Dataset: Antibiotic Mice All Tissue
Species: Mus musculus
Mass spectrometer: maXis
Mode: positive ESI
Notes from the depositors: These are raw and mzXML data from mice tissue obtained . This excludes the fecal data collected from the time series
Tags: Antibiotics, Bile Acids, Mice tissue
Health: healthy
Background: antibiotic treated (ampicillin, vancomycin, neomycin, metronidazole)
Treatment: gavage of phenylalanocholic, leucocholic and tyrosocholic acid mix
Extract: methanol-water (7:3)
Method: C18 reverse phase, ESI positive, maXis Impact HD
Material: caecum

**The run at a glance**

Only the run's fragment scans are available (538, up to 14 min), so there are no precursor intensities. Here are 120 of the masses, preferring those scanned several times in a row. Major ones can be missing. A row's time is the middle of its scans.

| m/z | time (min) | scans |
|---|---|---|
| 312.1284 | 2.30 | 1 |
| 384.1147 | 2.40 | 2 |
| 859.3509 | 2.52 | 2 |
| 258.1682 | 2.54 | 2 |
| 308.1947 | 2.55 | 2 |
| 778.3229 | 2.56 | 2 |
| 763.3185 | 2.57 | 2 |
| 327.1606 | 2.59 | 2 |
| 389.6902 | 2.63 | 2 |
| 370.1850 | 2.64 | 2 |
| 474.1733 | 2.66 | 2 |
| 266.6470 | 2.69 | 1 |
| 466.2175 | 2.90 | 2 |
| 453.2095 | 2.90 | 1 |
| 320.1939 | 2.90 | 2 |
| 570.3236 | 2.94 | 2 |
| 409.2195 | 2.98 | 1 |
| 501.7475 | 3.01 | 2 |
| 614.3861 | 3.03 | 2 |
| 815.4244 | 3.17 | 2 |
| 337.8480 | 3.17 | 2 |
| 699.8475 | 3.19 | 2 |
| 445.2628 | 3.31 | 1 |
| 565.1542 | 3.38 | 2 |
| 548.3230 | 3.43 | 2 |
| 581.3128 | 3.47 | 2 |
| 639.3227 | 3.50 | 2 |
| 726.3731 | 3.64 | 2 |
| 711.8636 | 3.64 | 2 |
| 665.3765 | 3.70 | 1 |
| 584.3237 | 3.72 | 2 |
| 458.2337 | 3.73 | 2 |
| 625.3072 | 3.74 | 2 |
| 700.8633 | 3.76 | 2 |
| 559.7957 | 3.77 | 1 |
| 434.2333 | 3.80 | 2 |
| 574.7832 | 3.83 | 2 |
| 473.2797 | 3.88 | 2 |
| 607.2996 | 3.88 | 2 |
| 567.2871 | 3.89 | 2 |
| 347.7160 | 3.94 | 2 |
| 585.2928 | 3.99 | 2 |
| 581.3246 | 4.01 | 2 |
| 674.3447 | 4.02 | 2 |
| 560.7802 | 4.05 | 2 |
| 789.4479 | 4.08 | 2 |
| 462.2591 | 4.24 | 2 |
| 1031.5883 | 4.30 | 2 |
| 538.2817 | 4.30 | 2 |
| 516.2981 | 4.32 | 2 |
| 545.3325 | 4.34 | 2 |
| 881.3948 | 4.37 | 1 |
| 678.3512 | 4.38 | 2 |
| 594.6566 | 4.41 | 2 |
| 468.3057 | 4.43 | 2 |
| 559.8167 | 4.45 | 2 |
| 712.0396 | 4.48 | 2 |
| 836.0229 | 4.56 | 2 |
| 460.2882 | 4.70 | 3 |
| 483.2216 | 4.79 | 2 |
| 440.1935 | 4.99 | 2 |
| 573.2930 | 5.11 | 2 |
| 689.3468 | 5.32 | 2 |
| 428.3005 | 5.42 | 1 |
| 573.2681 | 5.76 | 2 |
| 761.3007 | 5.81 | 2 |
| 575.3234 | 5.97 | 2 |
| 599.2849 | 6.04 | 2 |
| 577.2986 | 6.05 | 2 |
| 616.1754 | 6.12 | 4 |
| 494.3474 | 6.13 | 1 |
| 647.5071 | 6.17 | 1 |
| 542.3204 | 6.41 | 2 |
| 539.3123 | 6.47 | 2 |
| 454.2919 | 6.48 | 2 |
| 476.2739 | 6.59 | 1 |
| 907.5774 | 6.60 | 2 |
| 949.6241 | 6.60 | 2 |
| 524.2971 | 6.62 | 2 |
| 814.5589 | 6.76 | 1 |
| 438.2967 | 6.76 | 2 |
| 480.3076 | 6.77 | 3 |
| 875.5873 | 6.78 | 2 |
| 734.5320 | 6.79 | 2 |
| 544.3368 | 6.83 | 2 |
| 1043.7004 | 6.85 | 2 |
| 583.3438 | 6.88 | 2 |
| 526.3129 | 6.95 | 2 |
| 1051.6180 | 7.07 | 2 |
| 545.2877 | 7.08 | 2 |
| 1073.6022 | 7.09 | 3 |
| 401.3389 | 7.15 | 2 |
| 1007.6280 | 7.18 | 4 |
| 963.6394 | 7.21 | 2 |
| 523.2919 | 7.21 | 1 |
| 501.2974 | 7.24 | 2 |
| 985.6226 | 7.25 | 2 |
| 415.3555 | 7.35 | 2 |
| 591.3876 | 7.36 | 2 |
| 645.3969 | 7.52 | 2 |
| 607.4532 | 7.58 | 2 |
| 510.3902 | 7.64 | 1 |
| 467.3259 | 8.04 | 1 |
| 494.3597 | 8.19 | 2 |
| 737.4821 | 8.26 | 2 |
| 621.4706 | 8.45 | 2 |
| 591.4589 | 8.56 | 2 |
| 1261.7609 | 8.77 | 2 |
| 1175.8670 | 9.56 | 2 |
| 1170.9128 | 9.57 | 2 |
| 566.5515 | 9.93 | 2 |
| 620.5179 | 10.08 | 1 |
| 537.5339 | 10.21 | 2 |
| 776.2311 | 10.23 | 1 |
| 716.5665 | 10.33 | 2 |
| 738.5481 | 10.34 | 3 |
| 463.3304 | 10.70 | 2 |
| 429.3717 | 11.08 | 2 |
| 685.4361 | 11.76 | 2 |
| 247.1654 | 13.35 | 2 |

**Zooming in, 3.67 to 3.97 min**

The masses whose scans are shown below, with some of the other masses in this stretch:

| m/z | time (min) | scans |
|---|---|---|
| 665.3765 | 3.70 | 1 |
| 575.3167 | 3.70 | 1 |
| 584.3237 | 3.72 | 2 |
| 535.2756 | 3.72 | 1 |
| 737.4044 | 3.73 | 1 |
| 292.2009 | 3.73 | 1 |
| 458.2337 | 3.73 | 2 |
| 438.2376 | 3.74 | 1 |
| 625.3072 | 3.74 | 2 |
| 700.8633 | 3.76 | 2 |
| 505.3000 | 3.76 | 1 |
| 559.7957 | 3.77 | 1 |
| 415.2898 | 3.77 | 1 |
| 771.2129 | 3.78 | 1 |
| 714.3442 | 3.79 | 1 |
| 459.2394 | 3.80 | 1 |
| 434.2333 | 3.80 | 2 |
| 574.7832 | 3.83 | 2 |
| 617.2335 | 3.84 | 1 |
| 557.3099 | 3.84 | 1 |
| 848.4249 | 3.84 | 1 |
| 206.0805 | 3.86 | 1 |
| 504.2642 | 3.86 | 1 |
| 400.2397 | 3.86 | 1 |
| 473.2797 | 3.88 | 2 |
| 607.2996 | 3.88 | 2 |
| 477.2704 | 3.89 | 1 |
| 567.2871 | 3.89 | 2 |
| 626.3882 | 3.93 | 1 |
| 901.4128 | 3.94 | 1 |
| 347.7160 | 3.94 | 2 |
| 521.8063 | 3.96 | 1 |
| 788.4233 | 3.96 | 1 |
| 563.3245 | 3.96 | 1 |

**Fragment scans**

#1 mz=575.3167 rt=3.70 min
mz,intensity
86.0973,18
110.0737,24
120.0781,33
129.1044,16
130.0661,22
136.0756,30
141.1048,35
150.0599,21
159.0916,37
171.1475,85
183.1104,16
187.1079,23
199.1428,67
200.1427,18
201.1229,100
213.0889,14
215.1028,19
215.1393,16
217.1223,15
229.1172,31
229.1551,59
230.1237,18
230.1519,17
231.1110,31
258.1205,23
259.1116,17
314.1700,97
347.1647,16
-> Small ions: 159.0916 C10H11N2+, 136.0756 C8H10NO+.

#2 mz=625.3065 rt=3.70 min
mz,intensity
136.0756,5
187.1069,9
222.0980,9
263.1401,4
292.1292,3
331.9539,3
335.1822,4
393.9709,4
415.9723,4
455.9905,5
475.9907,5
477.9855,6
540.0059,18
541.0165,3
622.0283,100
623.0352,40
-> Ion C29H45N4O11+, likely [M+H]+ of C29H44N4O11; structure open. Some main peaks are unassigned, so the spectrum may be mixed.

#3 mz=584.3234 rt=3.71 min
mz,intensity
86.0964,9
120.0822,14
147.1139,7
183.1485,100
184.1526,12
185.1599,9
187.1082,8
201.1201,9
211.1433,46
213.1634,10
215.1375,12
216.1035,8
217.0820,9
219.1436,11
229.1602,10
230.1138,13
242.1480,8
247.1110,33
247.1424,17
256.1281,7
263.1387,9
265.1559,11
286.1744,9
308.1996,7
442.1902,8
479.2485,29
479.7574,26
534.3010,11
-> Small ions: 86.0964 C5H12N+.

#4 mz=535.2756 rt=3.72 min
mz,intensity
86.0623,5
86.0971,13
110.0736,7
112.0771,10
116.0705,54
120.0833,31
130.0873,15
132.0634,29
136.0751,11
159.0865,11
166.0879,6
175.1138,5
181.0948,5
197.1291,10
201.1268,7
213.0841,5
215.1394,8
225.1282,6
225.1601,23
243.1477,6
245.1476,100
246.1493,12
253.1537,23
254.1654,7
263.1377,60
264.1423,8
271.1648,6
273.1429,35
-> Ion C26H39N4O8+, likely [M+H]+ of C26H38N4O8; structure open. (p = 0.89). Class: Polypeptides.
Peak formulas, by exact mass:
  86.0971 C5H12N+
  116.0705 C5H10NO2+
  136.0751 C8H10NO+
  159.0865 C5H11N4O2+
  201.1268 C14H17O+
  215.1394 C10H19N2O3+
  225.1601 C12H21N2O2+
  243.1477 C15H19N2O+
  253.1537 C13H21N2O3+
  254.1654 C16H20N3+
  263.1377 C14H19N2O3+
  271.1648 C13H23N2O4+
  273.1429 C12H21N2O5+

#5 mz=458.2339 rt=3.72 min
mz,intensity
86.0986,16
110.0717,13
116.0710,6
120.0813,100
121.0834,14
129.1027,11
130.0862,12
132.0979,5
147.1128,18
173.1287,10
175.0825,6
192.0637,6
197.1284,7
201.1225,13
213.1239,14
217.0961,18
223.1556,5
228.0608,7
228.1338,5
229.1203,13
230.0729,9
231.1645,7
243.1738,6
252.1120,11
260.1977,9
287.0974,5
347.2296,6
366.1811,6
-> Small ions: 147.1128 C6H15N2O2+, 130.0862 C6H12NO2+, 129.1027 C6H13N2O+, 116.0710 C5H10NO2+.

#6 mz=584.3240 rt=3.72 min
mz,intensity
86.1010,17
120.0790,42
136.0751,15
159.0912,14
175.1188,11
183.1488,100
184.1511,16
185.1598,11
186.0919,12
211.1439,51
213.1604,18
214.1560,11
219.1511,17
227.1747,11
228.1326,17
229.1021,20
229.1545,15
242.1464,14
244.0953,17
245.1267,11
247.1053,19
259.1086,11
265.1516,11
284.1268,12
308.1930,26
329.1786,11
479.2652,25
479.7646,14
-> Small ions: 159.0912 C10H11N2+.

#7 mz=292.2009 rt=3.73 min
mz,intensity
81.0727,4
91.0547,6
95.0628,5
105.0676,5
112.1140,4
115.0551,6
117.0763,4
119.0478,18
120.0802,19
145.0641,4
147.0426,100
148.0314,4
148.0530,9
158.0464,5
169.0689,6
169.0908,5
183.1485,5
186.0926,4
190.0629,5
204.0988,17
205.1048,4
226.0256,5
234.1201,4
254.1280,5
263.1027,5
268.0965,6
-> Ion C16H26N3O2+, likely [M+H]+ of C16H25N3O2; structure open. (p = 0.75).
Candidates for C16H25N3O2 [M+H]+, with the chance of each:
  p-Coumaroyl spermidine, NCCCNCCCCNC(=O)C=Cc1ccc(O)cc1: 0.22
  NCCCCNCCCNC(=O)C=Cc1ccc(O)cc1 (in silico): 0.09
  NCCCCNCCCNC(=O)C=Cc1cccc(O)c1 (in silico): 0.03
  other: 0.66
Peak formulas, by exact mass:
  91.0547 C7H7+
  119.0478 C6H5N3+•
  145.0641 C10H9O+
  147.0426 C7H5N3O+•
  183.1485 C10H19N2O+

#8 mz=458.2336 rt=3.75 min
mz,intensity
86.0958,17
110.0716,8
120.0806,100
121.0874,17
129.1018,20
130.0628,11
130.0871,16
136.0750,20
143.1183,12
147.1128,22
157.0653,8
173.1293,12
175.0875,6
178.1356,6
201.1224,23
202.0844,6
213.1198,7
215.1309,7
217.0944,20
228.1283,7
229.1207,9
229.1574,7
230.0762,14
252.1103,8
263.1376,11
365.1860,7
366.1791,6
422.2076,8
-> Small ions: 147.1128 C6H15N2O2+, 143.1183 C7H15N2O+, 86.0958 C5H12N+.

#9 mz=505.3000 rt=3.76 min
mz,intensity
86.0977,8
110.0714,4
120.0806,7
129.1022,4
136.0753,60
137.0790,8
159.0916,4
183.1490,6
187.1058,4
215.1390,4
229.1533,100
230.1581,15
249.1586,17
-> [M+H]+ of C26H40N4O6; a weak lead is CCC(C)C(NC(=O)C1CCCN1C(=O)C(NC(=O)C(N)Cc1ccc(O)cc1)C(C)CC)C(=O)O or something close to it. (p = 0.52).
Candidates for C26H40N4O6 [M+H]+, with the chance of each:
  CCC(C)C(NC(=O)C1CCCN1C(=O)C(NC(=O)C(N)Cc1ccc(O)cc1)C(C)CC)C(=O)O: 0.38
  CCC(C)C(NC(=O)C1CCCN1C(=O)C(CC(C)C)NC(=O)C(N)Cc1ccc(O)cc1)C(=O)O (in silico): 0.03
  CCC(C)C(NC(=O)C(N)Cc1ccc(O)cc1)C(=O)N1CCCC1C(=O)NC(CC(C)C)C(=O)O (in silico): 0.03
  other: 0.56
Peak formulas, by exact mass:
  110.0714 C5H8N3+
  129.1022 C6H13N2O+
  136.0753 C8H10NO+
  183.1490 C10H19N2O+
  215.1390 C10H19N2O3+
  229.1533 C11H21N2O3+
  249.1586 C14H21N2O2+

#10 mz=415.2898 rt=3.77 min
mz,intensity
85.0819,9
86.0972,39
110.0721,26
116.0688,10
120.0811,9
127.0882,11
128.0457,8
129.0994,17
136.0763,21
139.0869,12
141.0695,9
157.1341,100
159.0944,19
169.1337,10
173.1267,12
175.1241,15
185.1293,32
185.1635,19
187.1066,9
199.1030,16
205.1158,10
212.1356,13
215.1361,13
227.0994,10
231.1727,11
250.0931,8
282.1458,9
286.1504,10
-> Ion C20H39N4O5+, likely [M+H]+ of C20H38N4O5; structure open. (p = 0.90). Class: Polypeptides. This scan alone may not settle the call.
Peak formulas, by exact mass:
  86.0972 C5H12N+
  128.0457 C4H6N3O2+
  136.0763 C8H10NO+
  139.0869 C7H11N2O+
  141.0695 C11H9+
  157.1341 C8H17N2O+
  169.1337 C9H17N2O+
  185.1635 C10H21N2O+
  187.1066 C8H15N2O3+
  199.1030 C4H15N4O5+

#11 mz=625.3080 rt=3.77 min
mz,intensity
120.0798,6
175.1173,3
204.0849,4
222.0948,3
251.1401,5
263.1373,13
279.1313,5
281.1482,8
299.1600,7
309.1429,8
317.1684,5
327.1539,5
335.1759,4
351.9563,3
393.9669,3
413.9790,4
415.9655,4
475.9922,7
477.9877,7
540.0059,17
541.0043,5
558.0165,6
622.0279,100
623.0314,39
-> Ion C29H45N4O11+, likely [M+H]+ of C29H44N4O11; structure open. Some main peaks are unassigned, so the spectrum may be mixed.

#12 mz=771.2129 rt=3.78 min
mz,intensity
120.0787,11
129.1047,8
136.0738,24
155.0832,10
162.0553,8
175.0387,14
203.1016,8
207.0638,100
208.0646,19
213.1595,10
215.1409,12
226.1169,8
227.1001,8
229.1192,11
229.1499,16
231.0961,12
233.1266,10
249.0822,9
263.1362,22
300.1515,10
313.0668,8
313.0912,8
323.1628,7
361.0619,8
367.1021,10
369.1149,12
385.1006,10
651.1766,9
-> Ion formula probably C37H39O18+. This scan alone may not settle the call.

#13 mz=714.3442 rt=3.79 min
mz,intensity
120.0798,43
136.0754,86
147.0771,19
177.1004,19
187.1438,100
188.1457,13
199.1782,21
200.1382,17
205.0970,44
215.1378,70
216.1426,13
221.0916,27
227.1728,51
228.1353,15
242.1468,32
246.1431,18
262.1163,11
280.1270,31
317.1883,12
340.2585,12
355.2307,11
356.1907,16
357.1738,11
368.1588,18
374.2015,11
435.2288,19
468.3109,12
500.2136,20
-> Ion C34H48N7O10+, likely [M+H]+ of C34H47N7O10; structure open. (p = 0.85).
Peak formulas, by exact mass:
  136.0754 C8H10NO+
  177.1004 C8H11N5+•
  187.1438 C9H19N2O2+
  200.1382 C9H18N3O2+
  205.0970 C11H13N2O2+
  215.1378 C10H19N2O3+
  221.0916 C11H13N2O3+
  242.1468 C9H18N6O2+•
  317.1883 C23H25O+
  340.2585 C18H34N3O3+
  368.1588 C20H22N3O4+
  500.2136 C24H30N5O7+

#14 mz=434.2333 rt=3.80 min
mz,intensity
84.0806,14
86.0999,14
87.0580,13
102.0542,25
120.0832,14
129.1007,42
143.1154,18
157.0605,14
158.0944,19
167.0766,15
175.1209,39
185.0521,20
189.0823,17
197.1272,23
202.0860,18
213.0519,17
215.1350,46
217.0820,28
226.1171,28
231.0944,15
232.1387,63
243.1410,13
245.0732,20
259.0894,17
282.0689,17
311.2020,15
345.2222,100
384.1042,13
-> Small ions: 157.0605 C6H9N2O3+, 102.0542 C4H8NO2+, 84.0806 C5H10N+.

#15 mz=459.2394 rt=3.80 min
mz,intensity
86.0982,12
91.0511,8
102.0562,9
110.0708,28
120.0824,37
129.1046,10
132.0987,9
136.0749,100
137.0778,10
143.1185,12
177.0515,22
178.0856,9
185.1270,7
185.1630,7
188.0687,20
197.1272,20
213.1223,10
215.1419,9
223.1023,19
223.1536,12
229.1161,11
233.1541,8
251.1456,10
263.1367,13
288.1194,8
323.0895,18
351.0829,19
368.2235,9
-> Small ions: 110.0708 C5H8N3+.

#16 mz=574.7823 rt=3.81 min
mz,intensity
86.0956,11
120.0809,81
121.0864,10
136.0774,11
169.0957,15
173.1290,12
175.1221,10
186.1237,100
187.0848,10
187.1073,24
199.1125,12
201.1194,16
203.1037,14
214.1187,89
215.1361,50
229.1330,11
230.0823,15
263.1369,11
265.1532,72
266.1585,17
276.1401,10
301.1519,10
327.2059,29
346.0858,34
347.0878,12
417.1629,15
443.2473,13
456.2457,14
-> Small ions: 86.0956 C5H12N+.

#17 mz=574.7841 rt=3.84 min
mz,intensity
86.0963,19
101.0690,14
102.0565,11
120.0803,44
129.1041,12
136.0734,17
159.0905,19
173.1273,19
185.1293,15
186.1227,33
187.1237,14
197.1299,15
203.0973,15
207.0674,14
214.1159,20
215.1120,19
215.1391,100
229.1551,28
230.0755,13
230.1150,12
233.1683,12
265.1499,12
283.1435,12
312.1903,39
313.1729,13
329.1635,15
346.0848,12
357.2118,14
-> Small ions: 159.0905 C10H11N2+, 86.0963 C5H12N+.

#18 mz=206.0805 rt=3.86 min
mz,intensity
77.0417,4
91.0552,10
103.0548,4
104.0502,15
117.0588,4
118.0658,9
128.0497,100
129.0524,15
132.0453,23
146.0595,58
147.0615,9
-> Ion formula probably C11H12NO3+. This spectrum alone may not be enough to confirm it. (p = 0.81).
Candidates for C11H11NO3 [M+H]+, with the chance of each:
  Methyl oxindole-3-acetate, COC(=O)CC1C(=O)Nc2ccccc21: 0.48
  2-(4-oxo-2,3-dihydro-1H-quinolin-2-yl)acetic acid, O=C(O)CC1CC(=O)c2ccccc2N1: 0.03
  other: 0.49
Peak formulas, by exact mass:
  104.0502 C7H6N+
  118.0658 C8H8N+ loss of C3H4O3
  128.0497 C9H6N+ loss of C2H6O3
  146.0595 C9H8NO+ loss of C2H4O2

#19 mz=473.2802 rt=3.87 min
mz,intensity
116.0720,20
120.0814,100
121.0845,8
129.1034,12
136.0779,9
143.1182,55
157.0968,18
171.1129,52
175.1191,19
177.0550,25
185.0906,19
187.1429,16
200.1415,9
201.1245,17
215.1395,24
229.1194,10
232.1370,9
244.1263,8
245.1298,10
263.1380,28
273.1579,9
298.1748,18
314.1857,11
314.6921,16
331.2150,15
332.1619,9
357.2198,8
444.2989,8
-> Small ions: 157.0968 C7H13N2O2+, 143.1182 C7H15N2O+.

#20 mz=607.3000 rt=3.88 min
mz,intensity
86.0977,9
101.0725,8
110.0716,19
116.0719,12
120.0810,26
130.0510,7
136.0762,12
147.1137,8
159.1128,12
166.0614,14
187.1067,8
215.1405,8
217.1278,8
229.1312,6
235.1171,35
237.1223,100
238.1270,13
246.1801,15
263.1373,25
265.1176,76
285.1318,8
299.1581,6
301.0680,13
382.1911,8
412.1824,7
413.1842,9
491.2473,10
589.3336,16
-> Small ions: 159.1128 C7H15N2O2+, 136.0762 C8H10NO+.

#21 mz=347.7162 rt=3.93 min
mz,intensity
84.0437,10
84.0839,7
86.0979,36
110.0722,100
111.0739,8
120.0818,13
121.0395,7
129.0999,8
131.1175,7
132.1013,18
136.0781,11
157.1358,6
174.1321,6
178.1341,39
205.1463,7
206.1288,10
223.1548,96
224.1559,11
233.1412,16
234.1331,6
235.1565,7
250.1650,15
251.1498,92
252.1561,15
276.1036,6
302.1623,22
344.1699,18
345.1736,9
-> Small ions: 131.1175 C6H15N2O+, 84.0437 C4H6NO+.

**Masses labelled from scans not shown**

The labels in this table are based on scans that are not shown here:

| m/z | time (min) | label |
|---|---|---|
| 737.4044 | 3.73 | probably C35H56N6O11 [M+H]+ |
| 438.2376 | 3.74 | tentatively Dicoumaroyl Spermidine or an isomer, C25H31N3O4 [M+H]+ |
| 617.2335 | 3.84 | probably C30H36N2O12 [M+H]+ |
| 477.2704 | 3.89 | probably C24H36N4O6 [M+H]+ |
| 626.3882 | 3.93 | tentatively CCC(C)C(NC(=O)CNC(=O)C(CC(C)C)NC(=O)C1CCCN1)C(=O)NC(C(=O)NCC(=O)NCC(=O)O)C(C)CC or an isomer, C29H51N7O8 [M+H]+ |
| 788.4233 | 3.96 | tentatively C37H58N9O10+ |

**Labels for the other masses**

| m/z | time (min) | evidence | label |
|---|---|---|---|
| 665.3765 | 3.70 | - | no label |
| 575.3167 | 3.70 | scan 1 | no label |
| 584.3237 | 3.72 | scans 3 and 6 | no label |
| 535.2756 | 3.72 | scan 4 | probably C26H38N4O8 [M+H]+ |
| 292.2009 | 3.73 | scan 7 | probably C16H25N3O2 [M+H]+ |
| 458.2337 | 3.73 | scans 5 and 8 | no label |
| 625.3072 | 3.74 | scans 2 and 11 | probably C29H44N4O11 [M+H]+ (the spectrum may be mixed) |
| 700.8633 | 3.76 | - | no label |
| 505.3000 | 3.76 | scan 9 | tentatively CCC(C)C(NC(=O)C1CCCN1C(=O)C(NC(=O)C(N)Cc1ccc(O)cc1)C(C)CC)C(=O)O or an isomer, C26H40N4O6 [M+H]+ |
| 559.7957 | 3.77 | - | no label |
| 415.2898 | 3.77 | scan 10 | probably C20H38N4O5 [M+H]+ |
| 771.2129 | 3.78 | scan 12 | tentatively C37H39O18+ |
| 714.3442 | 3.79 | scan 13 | probably C34H47N7O10 [M+H]+ |
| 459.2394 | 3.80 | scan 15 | no label |
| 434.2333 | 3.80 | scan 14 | no label |
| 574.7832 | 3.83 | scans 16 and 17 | no label |
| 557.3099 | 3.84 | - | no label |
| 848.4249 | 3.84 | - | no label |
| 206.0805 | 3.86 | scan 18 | tentatively C11H12NO3+ |
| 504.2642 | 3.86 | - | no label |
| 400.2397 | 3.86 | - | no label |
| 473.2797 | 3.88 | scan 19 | no label |
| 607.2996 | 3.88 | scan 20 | no label |
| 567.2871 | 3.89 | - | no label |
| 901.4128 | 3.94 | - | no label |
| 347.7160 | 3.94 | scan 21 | no label |
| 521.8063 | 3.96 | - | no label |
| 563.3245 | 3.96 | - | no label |